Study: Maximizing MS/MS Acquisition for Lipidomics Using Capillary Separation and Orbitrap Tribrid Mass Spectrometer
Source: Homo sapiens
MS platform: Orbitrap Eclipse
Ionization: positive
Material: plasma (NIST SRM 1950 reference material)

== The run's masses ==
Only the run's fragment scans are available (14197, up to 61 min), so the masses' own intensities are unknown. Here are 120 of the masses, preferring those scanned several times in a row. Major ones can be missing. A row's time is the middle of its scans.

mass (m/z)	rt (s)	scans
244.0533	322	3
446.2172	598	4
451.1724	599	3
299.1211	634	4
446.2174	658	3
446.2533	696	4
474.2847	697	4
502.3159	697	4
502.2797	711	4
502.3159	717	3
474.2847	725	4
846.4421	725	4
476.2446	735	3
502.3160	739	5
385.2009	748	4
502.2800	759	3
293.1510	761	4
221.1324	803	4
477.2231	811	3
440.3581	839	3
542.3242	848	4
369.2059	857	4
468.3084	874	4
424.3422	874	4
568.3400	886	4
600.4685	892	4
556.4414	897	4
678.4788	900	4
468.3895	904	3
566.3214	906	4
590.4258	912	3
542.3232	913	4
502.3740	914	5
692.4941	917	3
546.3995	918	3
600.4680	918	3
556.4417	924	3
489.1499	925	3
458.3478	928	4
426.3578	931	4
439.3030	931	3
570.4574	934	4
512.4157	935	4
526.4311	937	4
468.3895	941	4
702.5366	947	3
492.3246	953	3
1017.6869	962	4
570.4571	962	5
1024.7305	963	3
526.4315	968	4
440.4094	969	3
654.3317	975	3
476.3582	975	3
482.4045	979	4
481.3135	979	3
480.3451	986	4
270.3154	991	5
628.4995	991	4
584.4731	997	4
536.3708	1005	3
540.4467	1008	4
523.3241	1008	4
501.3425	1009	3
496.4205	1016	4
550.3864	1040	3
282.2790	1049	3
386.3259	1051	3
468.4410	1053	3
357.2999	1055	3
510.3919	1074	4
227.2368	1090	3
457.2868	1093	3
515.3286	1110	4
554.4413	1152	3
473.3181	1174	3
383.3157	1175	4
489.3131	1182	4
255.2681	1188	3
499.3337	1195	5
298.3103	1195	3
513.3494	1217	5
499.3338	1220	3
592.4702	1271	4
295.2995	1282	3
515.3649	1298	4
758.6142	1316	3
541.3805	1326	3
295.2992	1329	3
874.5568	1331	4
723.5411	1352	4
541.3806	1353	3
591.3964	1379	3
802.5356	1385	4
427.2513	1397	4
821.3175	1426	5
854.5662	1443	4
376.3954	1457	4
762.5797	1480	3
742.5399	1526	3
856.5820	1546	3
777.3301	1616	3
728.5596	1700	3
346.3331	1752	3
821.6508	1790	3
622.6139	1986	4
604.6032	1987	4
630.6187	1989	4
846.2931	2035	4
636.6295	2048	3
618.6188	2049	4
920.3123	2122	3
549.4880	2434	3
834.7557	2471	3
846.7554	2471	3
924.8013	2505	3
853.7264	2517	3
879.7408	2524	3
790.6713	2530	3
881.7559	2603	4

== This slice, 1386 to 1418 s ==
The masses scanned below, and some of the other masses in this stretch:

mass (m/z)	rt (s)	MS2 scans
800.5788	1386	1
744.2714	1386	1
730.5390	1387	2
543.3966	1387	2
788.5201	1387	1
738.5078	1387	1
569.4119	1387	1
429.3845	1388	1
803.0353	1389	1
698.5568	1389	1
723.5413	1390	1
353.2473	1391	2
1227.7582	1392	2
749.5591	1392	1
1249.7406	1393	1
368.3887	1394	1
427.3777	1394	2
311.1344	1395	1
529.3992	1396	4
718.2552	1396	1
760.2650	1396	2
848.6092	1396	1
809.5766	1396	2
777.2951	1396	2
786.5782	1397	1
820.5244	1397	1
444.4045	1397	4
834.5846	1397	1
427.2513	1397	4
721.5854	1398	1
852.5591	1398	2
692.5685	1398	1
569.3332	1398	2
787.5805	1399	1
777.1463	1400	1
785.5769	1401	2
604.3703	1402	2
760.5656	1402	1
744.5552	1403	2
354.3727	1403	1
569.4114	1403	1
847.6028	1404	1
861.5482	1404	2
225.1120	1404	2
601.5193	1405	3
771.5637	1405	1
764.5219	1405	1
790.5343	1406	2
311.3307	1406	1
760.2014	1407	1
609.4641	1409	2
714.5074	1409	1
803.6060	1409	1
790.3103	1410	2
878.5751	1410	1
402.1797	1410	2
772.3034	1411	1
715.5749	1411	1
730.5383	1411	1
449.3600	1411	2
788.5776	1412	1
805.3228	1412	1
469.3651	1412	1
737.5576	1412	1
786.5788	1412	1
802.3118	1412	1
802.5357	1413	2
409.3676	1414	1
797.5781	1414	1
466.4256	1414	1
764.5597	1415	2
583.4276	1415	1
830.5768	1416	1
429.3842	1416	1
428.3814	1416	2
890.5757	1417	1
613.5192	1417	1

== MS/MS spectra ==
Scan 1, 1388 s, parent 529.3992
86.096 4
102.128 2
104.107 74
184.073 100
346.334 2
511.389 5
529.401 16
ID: Candidate ion formulas, none certain: C32H53N2O4+ 0.73. If C32H53N2O4+: assigned product ions: 511.389 C32H51N2O3+, 104.107 C5H14NO+, 86.096 C5H12N+.

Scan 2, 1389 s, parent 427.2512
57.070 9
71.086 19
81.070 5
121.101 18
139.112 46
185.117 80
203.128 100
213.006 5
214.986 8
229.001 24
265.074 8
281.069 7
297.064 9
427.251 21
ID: Candidate ion formulas, none certain: C23H39O5S+ 0.37. Low-mass fragments fit 139.112 C9H15O+, 121.101 C9H13+, 81.070 C6H9+, 71.086 C5H11+, 57.070 C4H9+.

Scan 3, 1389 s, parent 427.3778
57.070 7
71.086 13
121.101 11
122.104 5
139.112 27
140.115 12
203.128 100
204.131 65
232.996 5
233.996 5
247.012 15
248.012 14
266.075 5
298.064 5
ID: Ion C26H51O4+, likely [M+H]+ of C26H50O4; structure open. This scan alone may not settle the call. Confidence 0.92.
Possible structures for C26H50O4 [M+H]+ (probability): bis (2ethylhexyl) sebacate, CCCCC(CC)COC(=O)CCCCCCCCC(=O)OCC(CC)CCCC, p=0.19; Dioctyl sebacate, CCCCCCCCOC(=O)CCCCCCCCC(=O)OCCCCCCCC, p=0.12; bis(6-methylheptyl) decanedioate, CC(C)CCCCCOC(=O)CCCCCCCCC(=O)OCCCCCC(C)C, p=0.03; something else, p=0.66
Fragment ions: 203.128: C10H19O4+; 139.112: C9H15O+; 121.101: C9H13+; 71.086: C5H11+; 57.070: C4H9+

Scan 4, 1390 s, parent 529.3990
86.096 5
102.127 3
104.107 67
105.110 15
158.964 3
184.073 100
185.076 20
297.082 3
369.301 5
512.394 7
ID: Candidate ion formulas, none certain: C32H53N2O4+ 0.18. Low-mass fragments fit 104.107 C5H14NO+, 86.096 C5H12N+. Possible markers: 104.107 (choline).

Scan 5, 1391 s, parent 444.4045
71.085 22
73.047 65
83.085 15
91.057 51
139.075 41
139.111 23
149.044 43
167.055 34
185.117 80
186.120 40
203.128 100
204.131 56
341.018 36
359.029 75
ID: Ion C26H54NO4+, likely [M+NH4]+ of C26H50O4; structure open. Much of the strong signal is not assigned to this ion.

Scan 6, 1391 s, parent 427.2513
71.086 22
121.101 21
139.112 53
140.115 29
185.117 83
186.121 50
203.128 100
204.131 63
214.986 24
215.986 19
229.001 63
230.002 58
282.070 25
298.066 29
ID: Low-mass fragments fit 139.112 C9H15O+, 121.101 C9H13+, 71.086 C5H11+.

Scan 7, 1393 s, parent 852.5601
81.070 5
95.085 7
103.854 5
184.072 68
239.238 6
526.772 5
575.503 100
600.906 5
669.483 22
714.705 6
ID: Tentative composition C43H83NO13P+. Confidence 0.80.
Fragment ions: 669.483: C38H70O7P+; 575.503: C37H67O4+; 184.072: C5H15NO4P+; 95.085: C7H11+; 81.070: C6H9+

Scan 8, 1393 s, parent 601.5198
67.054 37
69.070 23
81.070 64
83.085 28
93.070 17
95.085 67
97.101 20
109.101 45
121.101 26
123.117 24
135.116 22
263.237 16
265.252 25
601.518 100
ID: Ion C39H69O4+, likely [M+H-H2O]+ of C39H70O5; structure open. Confidence 0.89. Likely class: Glycerolipids.
Fragment ions: 601.518: C39H69O4+ (precursor); 265.252: C18H33O+; 135.116: C10H15+; 123.117: C9H15+; 121.101: C9H13+; 109.101: C8H13+; 97.101: C7H13+; 95.085: C7H11+; 93.070: C7H9+; 83.085: C6H11+; 81.070: C6H9+; 69.070: C5H9+; 67.054: C5H7+

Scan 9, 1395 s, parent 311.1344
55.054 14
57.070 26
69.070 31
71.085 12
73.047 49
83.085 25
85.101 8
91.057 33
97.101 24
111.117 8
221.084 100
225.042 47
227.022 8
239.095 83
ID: Likely siloxane background ion. Confidence 0.95.

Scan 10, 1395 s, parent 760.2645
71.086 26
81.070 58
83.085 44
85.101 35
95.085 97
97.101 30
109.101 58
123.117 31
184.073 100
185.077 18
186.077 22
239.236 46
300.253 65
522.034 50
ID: Low-mass fragments fit 123.117 C9H15+, 109.101 C8H13+, 97.101 C7H13+, 95.085 C7H11+, 85.101 C6H13+, 83.085 C6H11+, 81.070 C6H9+, 71.086 C5H11+.

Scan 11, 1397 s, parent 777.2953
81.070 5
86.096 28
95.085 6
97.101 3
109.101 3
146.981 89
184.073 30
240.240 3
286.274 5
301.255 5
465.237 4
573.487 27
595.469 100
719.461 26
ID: Low-mass fragments fit 95.085 C7H11+, 86.096 C5H12N+.

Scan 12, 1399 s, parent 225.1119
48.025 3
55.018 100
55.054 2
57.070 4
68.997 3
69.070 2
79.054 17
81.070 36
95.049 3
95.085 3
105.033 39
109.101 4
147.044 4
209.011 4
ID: The ion is C12H17O4+. Confidence 0.99.
Fragment ions: 105.033: C7H5O+; 81.070: C6H9+; 79.054: C6H7+; 55.018: C3H3O+

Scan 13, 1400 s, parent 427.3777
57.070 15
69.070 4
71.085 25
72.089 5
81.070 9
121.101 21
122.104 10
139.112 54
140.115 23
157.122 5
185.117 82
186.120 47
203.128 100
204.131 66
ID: Ion C26H51O4+, likely [M+H]+ of C26H50O4; structure open. Confidence 0.99.
Possible structures for C26H50O4 [M+H]+ (probability): bis (2ethylhexyl) sebacate, CCCCC(CC)COC(=O)CCCCCCCCC(=O)OCC(CC)CCCC, p=0.10; Dioctyl sebacate, CCCCCCCCOC(=O)CCCCCCCCC(=O)OCCCCCCCC, p=0.10; bis(6-methylheptyl) decanedioate, CC(C)CCCCCOC(=O)CCCCCCCCC(=O)OCCCCCC(C)C, p=0.03; something else, p=0.77
Fragment ions: 203.128: C10H19O4+; 185.117: C10H17O3+; 157.122: C9H17O2+; 139.112: C9H15O+; 121.101: C9H13+; 81.070: C6H9+; 71.085: C5H11+; 69.070: C5H9+; 57.070: C4H9+

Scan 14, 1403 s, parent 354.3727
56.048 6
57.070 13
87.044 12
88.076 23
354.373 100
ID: Tentatively 4-nonadecylmorpholine, CCCCCCCCCCCCCCCCCCCN1CCOCC1 or a related isomer (C23H47NO, [M+H]+). Confidence 0.54.
Fragment ions: 354.373: C23H48NO+ (precursor); 88.076: C4H10NO+; 57.070: C4H9+; 56.048: C3H6N+

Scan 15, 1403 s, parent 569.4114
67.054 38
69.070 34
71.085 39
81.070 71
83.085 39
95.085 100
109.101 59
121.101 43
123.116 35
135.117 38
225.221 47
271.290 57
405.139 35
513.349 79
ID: Low-mass fragments fit 135.117 C10H15+, 123.116 C9H15+, 121.101 C9H13+, 109.101 C8H13+, 95.085 C7H11+, 83.085 C6H11+, 81.070 C6H9+, 71.085 C5H11+, 69.070 C5H9+, 67.054 C5H7+.

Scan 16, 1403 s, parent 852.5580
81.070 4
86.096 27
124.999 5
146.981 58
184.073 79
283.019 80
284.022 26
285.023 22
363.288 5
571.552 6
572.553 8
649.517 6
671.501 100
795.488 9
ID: Tentative composition C43H83NO13P+. This scan alone may not settle the call. Confidence 0.72.
Fragment ions: 363.288: C23H39O3+; 184.073: C5H15NO4P+; 124.999: C2H6O4P+; 81.070: C6H9+

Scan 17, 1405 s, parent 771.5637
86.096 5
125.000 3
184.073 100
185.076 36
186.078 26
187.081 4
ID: Probably PC 34:4, C42H76NO8P, as [M+NH4]+. Confidence 0.77.
Fragment ions: 184.073: C5H15NO4P+; 86.096: C5H12N+

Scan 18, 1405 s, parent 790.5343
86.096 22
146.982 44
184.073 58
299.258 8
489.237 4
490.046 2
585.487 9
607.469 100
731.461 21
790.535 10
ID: Ion C43H78NNaO8P+, likely [M+Na]+ of C43H78NO8P; structure open. Confidence 0.86.
Fragment ions: 790.535: C43H78NNaO8P+ (precursor); 731.461: C40H69NaO8P+; 585.487: C38H65O4+; 299.258: C18H35O3+; 146.982: C2H5NaO4P+; 86.096: C5H12N+

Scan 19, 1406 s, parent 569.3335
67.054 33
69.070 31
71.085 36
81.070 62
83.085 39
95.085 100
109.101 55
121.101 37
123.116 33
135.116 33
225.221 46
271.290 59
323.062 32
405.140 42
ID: Low-mass fragments fit 135.116 C10H15+, 123.116 C9H15+, 121.101 C9H13+, 109.101 C8H13+, 95.085 C7H11+, 83.085 C6H11+, 81.070 C6H9+, 71.085 C5H11+, 69.070 C5H9+, 67.054 C5H7+.

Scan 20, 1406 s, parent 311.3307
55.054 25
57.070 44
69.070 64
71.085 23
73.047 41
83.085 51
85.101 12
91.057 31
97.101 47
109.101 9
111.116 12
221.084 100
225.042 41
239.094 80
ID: Tentative composition C21H43O+. Much of the strong signal is not assigned to this ion.

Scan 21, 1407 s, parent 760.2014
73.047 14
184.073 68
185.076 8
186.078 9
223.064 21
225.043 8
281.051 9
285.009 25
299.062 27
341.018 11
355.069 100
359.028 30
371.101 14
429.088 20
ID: Likely siloxane background ion. Confidence 0.95.

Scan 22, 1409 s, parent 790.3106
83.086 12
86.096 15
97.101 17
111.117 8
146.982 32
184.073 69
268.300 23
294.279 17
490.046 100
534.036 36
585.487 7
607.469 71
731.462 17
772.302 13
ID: Low-mass fragments fit 111.117 C8H15+, 97.101 C7H13+, 86.096 C5H12N+, 83.086 C6H11+.

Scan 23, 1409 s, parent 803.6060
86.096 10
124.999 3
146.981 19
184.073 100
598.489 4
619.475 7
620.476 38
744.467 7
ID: A weak lead: SM 42:7;O2, C47H83N2O6P, [M+H]+. Confidence 0.61.
Fragment ions: 184.073: C5H15NO4P+; 86.096: C5H12N+

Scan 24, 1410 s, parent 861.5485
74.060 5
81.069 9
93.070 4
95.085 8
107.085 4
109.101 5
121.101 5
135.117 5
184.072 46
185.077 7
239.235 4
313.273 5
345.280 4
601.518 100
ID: Low-mass fragments fit 95.085 C7H11+, 81.069 C6H9+.

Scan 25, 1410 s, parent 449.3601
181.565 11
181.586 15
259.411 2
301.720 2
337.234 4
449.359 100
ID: The ion is C26H50NaO4+. This ion alone may not settle the call.

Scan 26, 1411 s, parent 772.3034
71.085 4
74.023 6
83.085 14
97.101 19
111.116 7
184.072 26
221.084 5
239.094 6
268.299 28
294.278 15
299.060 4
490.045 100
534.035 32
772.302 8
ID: Low-mass fragments fit 111.116 C8H15+, 97.101 C7H13+, 83.085 C6H11+, 74.023 C2H4NO2+.

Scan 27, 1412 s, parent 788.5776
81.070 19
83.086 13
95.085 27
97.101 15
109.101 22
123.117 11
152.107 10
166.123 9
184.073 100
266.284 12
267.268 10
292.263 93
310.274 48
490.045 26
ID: Low-mass fragments fit 166.123 C10H16NO+, 152.107 C9H14NO+, 123.117 C9H15+, 109.101 C8H13+, 97.101 C7H13+, 95.085 C7H11+, 83.086 C6H11+, 81.070 C6H9+.

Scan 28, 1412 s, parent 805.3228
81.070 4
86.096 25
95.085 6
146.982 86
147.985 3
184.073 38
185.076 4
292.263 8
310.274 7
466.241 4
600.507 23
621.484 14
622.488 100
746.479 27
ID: Low-mass fragments fit 95.085 C7H11+, 86.096 C5H12N+.

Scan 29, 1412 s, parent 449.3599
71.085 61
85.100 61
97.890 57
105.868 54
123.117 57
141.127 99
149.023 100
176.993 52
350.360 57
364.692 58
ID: The ion is C26H50NaO4+. This ion alone may not settle the call.

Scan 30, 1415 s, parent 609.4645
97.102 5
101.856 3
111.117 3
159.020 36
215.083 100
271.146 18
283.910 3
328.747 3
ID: Candidate ion formulas, none certain: C36H66O5P+ 0.21.

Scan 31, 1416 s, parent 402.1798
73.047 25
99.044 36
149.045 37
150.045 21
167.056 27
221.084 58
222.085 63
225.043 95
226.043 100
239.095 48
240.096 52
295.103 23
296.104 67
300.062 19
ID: Low-mass fragments fit 167.056 C6H7N4O2+, 99.044 C5H7O2+.

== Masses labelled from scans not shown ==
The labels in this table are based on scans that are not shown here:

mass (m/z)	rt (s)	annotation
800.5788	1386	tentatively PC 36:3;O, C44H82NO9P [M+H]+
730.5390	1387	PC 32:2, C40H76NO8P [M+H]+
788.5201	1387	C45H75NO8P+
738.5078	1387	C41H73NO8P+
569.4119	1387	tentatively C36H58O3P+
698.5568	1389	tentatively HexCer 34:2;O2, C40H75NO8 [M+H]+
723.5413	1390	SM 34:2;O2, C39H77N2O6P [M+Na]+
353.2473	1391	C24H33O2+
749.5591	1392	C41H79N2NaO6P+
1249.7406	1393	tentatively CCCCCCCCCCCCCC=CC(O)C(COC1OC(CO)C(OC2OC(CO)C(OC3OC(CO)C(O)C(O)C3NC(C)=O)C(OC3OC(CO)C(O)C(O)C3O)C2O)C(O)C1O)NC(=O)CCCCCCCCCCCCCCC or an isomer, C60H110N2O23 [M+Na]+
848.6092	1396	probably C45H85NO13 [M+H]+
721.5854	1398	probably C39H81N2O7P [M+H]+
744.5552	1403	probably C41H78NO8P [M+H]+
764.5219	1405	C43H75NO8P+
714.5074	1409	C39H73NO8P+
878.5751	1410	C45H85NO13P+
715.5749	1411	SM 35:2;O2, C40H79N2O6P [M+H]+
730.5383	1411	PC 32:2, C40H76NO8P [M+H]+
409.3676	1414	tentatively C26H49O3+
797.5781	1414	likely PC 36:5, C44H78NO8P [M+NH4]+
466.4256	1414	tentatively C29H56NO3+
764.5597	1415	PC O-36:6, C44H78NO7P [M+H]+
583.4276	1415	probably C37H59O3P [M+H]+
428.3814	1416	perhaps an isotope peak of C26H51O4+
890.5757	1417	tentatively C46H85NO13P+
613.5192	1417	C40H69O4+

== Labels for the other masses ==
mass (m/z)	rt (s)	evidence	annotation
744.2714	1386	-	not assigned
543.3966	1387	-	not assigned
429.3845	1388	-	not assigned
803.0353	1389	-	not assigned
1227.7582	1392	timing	probably [M+H]+ of the molecule that gives 1249.7406 (C60H110N2O23)
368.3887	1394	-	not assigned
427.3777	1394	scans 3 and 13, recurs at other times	probably C26H50O4 [M+H]+ (perhaps background, or a peak's tail)
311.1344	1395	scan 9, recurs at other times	probably a siloxane background ion (perhaps background, or a peak's tail)
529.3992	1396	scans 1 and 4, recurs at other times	not assigned (perhaps background, or a peak's tail)
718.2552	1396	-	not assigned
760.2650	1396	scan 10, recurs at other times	not assigned (perhaps background, or a peak's tail)
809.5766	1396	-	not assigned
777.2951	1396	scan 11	not assigned
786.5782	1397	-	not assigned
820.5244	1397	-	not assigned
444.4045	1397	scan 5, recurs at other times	probably C26H50O4 [M+NH4]+ (the spectrum may be mixed) (perhaps background, or a peak's tail)
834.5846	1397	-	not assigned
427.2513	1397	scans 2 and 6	not assigned
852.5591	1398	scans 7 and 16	tentatively C43H83NO13P+
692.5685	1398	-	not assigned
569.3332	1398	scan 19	not assigned
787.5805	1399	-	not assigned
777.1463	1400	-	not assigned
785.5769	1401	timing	probably [M+NH4]+ of the molecule that gives 790.5343 (C43H78NO8P)
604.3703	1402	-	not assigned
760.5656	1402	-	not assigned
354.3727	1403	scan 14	tentatively 4-nonadecylmorpholine or an isomer, C23H47NO [M+H]+, usually a lab contaminant
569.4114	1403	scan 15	not assigned
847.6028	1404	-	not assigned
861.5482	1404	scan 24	not assigned
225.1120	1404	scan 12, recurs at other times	C12H17O4+ (perhaps background, or a peak's tail)
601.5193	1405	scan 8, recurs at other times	probably C39H70O5 [M+H-H2O]+ (perhaps background, or a peak's tail)
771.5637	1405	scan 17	likely PC 34:4, C42H76NO8P [M+NH4]+
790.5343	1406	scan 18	probably C43H78NO8P [M+Na]+
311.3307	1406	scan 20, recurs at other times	tentatively C21H43O+ (the spectrum may be mixed) (perhaps background, or a peak's tail)
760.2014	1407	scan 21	probably a siloxane background ion
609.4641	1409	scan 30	not assigned
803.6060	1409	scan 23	tentatively SM 42:7;O2, C47H83N2O6P [M+H]+
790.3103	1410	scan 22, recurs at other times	not assigned (perhaps background, or a peak's tail)
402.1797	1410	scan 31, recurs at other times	not assigned (perhaps background, or a peak's tail)
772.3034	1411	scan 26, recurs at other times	not assigned (perhaps background, or a peak's tail)
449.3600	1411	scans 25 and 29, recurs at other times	probably C26H50NaO4+ (perhaps background, or a peak's tail)
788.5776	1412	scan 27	not assigned
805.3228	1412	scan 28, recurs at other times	not assigned (perhaps background, or a peak's tail)
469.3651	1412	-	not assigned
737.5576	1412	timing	probably [M+Na]+ of the molecule that gives 715.5749 (SM 35:2;O2)
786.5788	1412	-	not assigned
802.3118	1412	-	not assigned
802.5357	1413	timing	probably [M+Na]+ of the molecule that gives 797.5781 (likely PC 36:5)
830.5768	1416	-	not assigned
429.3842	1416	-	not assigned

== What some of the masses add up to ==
- At 1393 s, 2 masses probably come from one molecule, tentatively CCCCCCCCCCCCCC=CC(O)C(COC1OC(CO)C(OC2OC(CO)C(OC3OC(CO)C(O)C(O)C3NC(C)=O)C(OC3OC(CO)C(O)C(O)C3O)C2O)C(O)C1O)NC(=O)CCCCCCCCCCCCCCC or an isomer (C60H110N2O23): 1249.7406 [M+Na]+ and 1227.7582 [M+H]+.
- At 1406 s, 2 masses probably come from one molecule, C43H78NO8P: 790.5343 [M+Na]+ and 785.5769 [M+NH4]+.
- At 1411 s, 2 masses probably come from one molecule, SM 35:2;O2 (C40H79N2O6P): 715.5749 [M+H]+ and 737.5576 [M+Na]+.
- At 1414 s, 2 masses probably come from one molecule, likely PC 36:5 (C44H78NO8P): 797.5781 [M+NH4]+ and 802.5357 [M+Na]+.